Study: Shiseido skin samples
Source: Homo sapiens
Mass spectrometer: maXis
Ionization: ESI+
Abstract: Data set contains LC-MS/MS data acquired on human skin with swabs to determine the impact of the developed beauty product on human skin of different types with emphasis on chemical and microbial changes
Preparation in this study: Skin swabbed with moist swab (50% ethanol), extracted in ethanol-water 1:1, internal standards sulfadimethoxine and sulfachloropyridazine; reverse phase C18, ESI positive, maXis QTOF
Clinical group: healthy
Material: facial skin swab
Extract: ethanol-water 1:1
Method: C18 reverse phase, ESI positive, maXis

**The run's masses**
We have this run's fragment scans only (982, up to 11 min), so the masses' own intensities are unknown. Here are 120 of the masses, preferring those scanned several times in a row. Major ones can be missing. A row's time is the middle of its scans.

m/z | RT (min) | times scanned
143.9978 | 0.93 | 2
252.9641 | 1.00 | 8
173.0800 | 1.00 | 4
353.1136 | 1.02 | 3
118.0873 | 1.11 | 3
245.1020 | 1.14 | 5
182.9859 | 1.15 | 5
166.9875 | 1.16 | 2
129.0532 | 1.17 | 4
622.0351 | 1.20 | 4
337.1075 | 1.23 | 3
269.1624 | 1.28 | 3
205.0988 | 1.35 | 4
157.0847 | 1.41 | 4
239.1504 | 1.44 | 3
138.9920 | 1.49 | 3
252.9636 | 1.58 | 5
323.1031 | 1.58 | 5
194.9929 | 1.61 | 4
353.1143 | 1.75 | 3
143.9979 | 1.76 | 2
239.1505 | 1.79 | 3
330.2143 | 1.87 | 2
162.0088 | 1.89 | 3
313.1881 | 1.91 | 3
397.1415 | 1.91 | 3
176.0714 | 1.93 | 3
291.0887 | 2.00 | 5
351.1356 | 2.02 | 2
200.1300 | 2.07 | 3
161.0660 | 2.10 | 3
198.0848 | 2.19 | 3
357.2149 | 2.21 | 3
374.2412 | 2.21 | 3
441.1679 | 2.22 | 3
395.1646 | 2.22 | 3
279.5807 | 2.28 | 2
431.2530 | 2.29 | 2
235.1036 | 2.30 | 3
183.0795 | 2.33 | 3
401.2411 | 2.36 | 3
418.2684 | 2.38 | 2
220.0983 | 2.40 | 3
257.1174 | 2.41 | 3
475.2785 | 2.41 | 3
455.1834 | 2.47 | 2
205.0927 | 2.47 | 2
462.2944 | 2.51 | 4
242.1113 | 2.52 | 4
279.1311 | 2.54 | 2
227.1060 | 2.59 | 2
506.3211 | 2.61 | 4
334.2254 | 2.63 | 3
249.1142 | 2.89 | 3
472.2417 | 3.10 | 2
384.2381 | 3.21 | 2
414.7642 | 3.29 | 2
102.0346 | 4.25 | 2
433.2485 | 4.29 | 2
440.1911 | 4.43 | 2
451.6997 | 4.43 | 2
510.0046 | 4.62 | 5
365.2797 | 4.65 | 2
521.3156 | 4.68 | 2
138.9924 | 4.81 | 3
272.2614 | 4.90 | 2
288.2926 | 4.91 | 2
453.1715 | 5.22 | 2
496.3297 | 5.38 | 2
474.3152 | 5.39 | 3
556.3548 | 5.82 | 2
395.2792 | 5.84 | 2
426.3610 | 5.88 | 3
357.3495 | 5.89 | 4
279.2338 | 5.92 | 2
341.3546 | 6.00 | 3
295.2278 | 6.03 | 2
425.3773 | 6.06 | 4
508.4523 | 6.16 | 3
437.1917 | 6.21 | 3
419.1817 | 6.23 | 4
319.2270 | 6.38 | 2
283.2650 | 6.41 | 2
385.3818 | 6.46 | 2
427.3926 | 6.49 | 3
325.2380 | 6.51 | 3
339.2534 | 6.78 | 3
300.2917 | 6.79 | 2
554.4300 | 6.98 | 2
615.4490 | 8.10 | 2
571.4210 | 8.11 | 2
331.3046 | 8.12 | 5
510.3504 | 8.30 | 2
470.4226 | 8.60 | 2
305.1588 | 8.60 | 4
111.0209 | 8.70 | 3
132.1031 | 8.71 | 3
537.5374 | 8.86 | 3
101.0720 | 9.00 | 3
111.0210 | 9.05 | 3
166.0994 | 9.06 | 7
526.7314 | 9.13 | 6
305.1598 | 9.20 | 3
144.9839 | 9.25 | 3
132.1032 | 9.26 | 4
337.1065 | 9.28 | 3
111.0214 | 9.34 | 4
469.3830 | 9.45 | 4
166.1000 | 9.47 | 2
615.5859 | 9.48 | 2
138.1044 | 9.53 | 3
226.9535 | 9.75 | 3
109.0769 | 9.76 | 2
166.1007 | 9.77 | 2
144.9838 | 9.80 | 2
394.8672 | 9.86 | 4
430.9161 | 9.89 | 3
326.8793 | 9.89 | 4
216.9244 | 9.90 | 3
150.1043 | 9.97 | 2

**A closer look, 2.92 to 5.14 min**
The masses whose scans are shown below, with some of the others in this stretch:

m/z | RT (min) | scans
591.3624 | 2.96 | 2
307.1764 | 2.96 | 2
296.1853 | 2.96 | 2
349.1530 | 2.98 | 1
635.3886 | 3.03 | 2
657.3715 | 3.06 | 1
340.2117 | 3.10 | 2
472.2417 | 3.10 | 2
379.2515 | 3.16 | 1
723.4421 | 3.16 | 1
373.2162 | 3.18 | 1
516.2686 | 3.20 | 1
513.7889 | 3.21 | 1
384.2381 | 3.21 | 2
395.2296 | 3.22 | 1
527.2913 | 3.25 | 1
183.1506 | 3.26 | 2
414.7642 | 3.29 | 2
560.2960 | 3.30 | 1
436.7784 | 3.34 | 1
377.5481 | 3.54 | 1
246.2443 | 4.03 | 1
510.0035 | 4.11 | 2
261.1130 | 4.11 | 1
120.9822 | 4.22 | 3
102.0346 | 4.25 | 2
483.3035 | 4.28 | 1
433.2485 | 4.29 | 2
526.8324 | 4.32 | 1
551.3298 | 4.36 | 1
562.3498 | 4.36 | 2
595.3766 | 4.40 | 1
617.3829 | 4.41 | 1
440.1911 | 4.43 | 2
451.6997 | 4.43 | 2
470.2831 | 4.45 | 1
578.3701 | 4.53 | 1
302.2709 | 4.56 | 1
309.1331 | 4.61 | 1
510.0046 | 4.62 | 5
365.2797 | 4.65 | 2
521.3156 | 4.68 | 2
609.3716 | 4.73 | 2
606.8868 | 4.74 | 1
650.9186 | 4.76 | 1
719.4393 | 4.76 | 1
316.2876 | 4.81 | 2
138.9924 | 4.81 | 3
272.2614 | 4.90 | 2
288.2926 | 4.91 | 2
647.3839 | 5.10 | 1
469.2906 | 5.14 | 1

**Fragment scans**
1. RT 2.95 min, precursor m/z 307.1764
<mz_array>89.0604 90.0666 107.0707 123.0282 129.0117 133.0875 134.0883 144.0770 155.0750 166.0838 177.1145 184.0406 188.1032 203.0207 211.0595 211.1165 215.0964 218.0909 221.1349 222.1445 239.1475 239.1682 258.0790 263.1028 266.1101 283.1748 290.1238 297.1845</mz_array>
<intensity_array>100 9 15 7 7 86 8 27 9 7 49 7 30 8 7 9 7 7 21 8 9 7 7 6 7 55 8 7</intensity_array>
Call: Formula candidates: C14H27O7+ 0.42. Low-mass fragments fit 89.0604 C4H9O2+.

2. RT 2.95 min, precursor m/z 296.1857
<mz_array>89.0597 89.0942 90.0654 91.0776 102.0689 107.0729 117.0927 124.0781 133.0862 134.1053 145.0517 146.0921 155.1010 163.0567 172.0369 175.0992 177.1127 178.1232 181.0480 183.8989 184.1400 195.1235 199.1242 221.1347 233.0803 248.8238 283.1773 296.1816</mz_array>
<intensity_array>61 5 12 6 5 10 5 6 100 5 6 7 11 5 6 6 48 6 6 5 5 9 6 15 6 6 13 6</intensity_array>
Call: Tentative composition C16H26NO4+. This scan alone may not settle the call. Confidence 0.77.
Peak assignments: 117.0927 C6H13O2+ loss of C10H13NO2; 178.1232 C11H16NO+ loss of C5H10O3; 181.0480 C9H9O4+ loss of C7H17N

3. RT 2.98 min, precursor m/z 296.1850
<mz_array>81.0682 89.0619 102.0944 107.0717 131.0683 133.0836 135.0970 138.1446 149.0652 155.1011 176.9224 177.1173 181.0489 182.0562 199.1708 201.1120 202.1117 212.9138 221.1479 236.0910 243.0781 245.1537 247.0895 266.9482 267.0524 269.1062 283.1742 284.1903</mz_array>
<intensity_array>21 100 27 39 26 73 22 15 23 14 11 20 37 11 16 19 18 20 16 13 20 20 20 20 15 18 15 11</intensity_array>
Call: Tentative composition C16H26NO4+. This scan alone may not settle the call. Much of the strong signal is not assigned to this ion.

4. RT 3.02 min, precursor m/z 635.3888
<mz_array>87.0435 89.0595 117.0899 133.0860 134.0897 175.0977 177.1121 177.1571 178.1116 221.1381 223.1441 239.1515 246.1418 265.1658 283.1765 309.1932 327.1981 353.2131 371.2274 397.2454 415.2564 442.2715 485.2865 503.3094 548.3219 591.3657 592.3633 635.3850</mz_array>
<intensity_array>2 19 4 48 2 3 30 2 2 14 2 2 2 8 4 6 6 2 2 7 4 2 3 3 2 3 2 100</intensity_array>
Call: Tentatively HO-PEG14-OH, OCCOCCOCCOCCOCCOCCOCCOCCOCCOCCOCCOCCOCCOCCO (C28H58O15, [M+H]+). Confidence 0.66. Class: Organooxygen compounds.
Peak assignments: 87.0435 C4H7O2+; 89.0595 C4H9O2+; 117.0899 C6H13O2+; 133.0860 C6H13O3+; 175.0977 C8H15O4+; 177.1121 C8H17O4+; 221.1381 C10H21O5+; 265.1658 C12H25O6+; 283.1765 C12H27O7+; 309.1932 C14H29O7+; 397.2454 C18H37O9+; 415.2564 C18H39O10+; 503.3094 C22H47O12+ loss of C6H12O3; 591.3657 C26H55O14+ loss of C2H4O; 635.3850 C28H59O15+ (precursor)
Possible structures for C28H58O15 [M+H]+ (probability): HO-PEG14-OH, OCCOCCOCCOCCOCCOCCOCCOCCOCCOCCOCCOCCOCCOCCO 66%; not listed 34%

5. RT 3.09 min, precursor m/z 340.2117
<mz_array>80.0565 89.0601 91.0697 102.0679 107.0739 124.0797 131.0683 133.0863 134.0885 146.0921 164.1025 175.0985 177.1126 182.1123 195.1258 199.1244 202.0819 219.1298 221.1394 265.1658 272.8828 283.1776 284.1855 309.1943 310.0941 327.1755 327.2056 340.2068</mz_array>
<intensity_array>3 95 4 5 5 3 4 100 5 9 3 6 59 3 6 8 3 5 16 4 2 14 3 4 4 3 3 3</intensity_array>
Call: Formula candidates: C18H30NO5+ 0.57. Low-mass fragments fit 89.0601 C4H9O2+.

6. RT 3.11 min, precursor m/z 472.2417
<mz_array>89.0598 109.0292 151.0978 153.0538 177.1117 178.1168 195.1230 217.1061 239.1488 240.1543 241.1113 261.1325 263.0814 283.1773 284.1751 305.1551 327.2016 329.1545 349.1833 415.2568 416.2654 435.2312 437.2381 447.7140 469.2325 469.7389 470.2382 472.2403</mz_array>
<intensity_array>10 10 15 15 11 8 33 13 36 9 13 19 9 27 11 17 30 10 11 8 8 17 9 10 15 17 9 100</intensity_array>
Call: Low-mass fragments fit 89.0598 C4H9O2+.

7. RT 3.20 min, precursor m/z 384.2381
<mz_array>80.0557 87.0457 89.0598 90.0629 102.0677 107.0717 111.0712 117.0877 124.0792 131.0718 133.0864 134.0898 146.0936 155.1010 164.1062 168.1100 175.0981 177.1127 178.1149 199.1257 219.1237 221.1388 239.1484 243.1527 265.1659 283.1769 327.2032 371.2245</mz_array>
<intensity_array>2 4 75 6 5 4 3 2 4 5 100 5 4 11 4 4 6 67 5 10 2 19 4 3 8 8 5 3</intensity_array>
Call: Formula candidates: C20H34NO6+ 0.53. If C20H34NO6+: assigned ions: 265.1659 C12H25O6+, 239.1484 C10H23O6+, 221.1388 C10H21O5+, 177.1127 C8H17O4+, 175.0981 C8H15O4+, 164.1062 C10H14NO+, 133.0864 C6H13O3+, 131.0718 C6H11O3+, 89.0598 C4H9O2+.

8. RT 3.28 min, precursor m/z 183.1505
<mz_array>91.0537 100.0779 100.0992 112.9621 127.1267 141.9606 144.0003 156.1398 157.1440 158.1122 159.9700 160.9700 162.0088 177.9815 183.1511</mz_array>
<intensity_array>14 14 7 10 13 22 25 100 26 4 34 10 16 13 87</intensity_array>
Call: Tentative composition C10H19N2O+.

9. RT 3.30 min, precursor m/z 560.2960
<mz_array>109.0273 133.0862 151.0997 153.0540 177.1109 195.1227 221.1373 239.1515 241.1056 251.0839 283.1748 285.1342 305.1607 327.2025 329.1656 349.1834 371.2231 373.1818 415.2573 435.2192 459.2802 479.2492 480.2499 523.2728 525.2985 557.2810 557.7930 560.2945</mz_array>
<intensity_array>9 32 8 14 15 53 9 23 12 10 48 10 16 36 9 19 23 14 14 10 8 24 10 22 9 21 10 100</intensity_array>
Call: Formula candidates: C27H47NO9P+ 0.11.

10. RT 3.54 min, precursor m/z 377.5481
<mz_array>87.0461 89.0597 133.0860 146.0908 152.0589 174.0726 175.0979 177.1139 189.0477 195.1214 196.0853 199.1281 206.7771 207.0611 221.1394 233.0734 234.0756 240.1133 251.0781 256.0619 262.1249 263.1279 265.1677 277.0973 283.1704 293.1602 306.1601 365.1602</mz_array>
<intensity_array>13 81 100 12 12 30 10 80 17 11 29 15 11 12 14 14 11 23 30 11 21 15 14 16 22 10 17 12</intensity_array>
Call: Low-mass fragments fit 146.0908 C5H12N3O2+, 89.0597 C4H9O2+.

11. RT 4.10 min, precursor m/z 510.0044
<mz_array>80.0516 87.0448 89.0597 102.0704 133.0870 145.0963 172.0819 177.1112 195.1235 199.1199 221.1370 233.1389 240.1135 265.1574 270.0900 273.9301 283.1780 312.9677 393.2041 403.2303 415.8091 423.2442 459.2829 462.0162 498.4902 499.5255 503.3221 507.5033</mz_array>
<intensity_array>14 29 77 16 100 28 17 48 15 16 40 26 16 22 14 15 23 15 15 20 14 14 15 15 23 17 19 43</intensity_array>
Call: Low-mass fragments fit 89.0597 C4H9O2+, 87.0448 C4H7O2+.

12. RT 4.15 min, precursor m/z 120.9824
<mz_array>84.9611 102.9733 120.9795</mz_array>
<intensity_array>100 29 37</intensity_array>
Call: Likely inorganic or metal-containing ion. This scan alone may not settle the call. Confidence 0.73.

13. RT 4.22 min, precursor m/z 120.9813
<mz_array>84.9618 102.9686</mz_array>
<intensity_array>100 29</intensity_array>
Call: Probably not a sample metabolite as such: calcium adduct ion, CaCH5O4+. This scan alone may not settle the call. Confidence 0.81.

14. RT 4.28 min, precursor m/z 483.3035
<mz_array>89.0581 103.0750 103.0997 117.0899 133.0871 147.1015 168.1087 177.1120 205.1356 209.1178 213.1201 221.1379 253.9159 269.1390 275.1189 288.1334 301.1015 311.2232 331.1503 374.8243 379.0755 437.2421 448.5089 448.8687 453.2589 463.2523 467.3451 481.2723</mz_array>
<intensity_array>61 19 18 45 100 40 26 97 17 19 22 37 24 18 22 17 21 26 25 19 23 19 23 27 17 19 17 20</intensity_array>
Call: Low-mass fragments fit 103.0997 C3H11N4+, 89.0581 C4H9O2+.

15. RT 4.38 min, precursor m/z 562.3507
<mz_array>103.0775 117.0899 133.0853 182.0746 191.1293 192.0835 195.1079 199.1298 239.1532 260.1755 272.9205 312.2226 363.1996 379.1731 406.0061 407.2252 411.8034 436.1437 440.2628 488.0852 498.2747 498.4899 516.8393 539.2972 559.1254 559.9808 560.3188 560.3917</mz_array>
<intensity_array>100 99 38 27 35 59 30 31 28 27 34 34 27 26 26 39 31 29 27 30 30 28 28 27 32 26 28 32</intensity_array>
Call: Tentative composition C28H53NO8P+. Much of the strong signal is not assigned to this ion.

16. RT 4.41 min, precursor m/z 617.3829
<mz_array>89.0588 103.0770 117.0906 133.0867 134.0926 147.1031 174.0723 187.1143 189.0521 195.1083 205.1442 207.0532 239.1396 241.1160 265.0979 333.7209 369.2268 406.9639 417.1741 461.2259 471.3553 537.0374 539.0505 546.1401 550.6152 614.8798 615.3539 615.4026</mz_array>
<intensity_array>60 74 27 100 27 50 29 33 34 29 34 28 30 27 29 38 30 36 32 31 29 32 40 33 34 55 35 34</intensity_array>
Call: Low-mass fragments fit 103.0770 C5H11O2+, 89.0588 C4H9O2+.

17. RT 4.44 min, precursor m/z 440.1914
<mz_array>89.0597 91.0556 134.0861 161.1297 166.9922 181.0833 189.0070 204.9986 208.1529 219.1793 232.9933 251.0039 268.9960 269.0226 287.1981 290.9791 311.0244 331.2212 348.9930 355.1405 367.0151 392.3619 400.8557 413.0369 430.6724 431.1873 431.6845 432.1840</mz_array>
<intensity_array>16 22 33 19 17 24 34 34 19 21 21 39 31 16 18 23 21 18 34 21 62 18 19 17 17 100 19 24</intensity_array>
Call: Low-mass fragments fit 89.0597 C4H9O2+.

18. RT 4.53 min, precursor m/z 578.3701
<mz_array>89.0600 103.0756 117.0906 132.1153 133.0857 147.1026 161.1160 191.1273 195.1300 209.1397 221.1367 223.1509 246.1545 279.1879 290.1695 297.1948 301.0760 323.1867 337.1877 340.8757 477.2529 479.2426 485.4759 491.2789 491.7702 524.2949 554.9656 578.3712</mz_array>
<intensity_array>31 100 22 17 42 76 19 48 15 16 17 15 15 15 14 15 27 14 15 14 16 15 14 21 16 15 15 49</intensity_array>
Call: Tentative composition C25H56NO13+. Confidence 0.58.
Peak assignments: 89.0600 C4H9O2+; 103.0756 C5H11O2+; 117.0906 C6H13O2+; 133.0857 C6H13O3+; 147.1026 C7H15O3+; 161.1160 C8H17O3+; 191.1273 C9H19O4+; 209.1397 C9H21O5+; 221.1367 C10H21O5+; 223.1509 C17H19+; 301.0760 C9H17O11+; 477.2529 C19H41O13+ loss of C6H15N; 578.3712 C25H56NO13+ (precursor)
Possible structures for C25H52O13 [M+NH4]+ (probability): COCCOCCOCCOCCOCCOCCOCCOCCOCCOCCOCCOCCO 38%; not listed 62%

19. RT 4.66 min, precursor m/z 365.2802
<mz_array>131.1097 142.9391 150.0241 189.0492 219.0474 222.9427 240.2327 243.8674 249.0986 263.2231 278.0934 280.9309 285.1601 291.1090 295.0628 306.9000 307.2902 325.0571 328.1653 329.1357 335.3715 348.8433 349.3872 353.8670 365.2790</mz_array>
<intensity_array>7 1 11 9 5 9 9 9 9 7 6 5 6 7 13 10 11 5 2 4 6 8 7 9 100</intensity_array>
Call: Tentative composition C19H38N2NaO3+. This scan alone may not settle the call.

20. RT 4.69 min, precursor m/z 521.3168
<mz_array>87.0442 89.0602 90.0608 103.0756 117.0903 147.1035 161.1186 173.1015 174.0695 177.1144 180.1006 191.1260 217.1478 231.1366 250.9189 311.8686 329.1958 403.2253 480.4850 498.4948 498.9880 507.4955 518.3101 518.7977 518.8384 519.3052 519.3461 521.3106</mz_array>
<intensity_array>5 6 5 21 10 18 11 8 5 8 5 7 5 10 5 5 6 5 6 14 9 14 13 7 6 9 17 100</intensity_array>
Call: Low-mass fragments fit 89.0602 C4H9O2+, 87.0442 C4H7O2+.

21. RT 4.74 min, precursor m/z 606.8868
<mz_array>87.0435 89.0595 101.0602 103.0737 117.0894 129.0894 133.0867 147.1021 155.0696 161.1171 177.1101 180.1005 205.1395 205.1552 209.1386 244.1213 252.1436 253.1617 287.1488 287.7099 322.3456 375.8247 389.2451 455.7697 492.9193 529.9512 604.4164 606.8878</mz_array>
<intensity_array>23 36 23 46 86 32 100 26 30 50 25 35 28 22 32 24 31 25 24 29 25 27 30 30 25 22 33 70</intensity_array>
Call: Low-mass fragments fit 89.0595 C4H9O2+, 87.0435 C4H7O2+.

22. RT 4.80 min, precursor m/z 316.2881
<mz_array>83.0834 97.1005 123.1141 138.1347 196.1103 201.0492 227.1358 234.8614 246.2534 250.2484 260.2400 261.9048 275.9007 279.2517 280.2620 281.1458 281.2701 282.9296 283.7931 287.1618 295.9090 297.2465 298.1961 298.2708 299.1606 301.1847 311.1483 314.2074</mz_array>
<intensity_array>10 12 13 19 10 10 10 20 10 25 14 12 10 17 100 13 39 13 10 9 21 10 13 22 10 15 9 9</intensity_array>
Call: Ion formula C18H38NO3+; adduct and structure open. This scan alone may not settle the call.

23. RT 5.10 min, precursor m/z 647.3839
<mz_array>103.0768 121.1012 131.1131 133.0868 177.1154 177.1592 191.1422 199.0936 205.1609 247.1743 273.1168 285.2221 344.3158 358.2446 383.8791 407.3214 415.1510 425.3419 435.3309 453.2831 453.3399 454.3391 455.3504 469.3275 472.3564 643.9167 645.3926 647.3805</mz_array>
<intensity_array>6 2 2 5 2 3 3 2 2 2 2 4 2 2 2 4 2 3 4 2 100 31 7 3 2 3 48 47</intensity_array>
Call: Tentative composition C36H55O10+.

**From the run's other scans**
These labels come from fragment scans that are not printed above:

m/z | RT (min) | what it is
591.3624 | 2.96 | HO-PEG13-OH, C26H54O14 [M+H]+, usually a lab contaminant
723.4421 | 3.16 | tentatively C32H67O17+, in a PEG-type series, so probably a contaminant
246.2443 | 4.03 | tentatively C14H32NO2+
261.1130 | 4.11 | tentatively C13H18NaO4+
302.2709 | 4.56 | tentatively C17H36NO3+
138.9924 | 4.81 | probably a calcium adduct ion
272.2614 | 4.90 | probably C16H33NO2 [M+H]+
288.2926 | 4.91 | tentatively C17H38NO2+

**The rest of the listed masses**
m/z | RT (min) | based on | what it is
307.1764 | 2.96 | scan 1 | no label
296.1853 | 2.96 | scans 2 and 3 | tentatively C16H26NO4+, in a PEG-type series, so probably a contaminant
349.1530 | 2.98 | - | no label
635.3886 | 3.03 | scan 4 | tentatively HO-PEG14-OH, C28H58O15 [M+H]+, usually a lab contaminant
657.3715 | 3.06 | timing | probably [M+Na]+ of the molecule that gives 635.3886 (tentatively HO-PEG14-OH), usually a lab contaminant
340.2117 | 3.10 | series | likely a PEG-type polymer or detergent, one of a series 44.026 Da apart in neutral mass
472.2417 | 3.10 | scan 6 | no label
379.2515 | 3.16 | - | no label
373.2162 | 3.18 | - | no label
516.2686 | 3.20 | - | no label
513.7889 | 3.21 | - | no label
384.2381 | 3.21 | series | likely a PEG-type polymer or detergent, one of a series 44.026 Da apart in neutral mass
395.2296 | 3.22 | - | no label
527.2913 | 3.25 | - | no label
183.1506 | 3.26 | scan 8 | tentatively C10H19N2O+
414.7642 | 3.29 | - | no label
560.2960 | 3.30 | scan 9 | no label
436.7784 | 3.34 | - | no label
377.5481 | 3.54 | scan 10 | no label
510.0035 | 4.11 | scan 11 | no label
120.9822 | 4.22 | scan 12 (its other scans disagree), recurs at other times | probably an inorganic or metal-containing ion (perhaps background, or a peak's tail)
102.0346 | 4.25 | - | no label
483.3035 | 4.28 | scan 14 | no label
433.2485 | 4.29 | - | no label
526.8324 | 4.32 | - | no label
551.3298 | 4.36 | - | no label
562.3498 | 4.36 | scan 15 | tentatively C28H53NO8P+ (the spectrum may be mixed)
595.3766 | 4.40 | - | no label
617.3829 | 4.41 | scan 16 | no label
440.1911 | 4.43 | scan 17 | no label
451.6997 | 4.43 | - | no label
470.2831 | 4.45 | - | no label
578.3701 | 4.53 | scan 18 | tentatively C25H56NO13+
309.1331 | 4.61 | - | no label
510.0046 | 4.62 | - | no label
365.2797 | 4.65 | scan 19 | tentatively C19H38N2NaO3+
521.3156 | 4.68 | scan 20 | no label
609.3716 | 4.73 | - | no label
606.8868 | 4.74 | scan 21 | no label
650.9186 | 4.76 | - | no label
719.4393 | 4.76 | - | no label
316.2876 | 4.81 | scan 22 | probably C18H38NO3+
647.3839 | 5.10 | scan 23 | tentatively C36H55O10+
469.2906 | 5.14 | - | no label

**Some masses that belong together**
- At 3.03 min, 2 masses probably come from one molecule, tentatively HO-PEG14-OH (C28H58O15), usually a lab contaminant: 635.3886 [M+H]+ and 657.3715 [M+Na]+.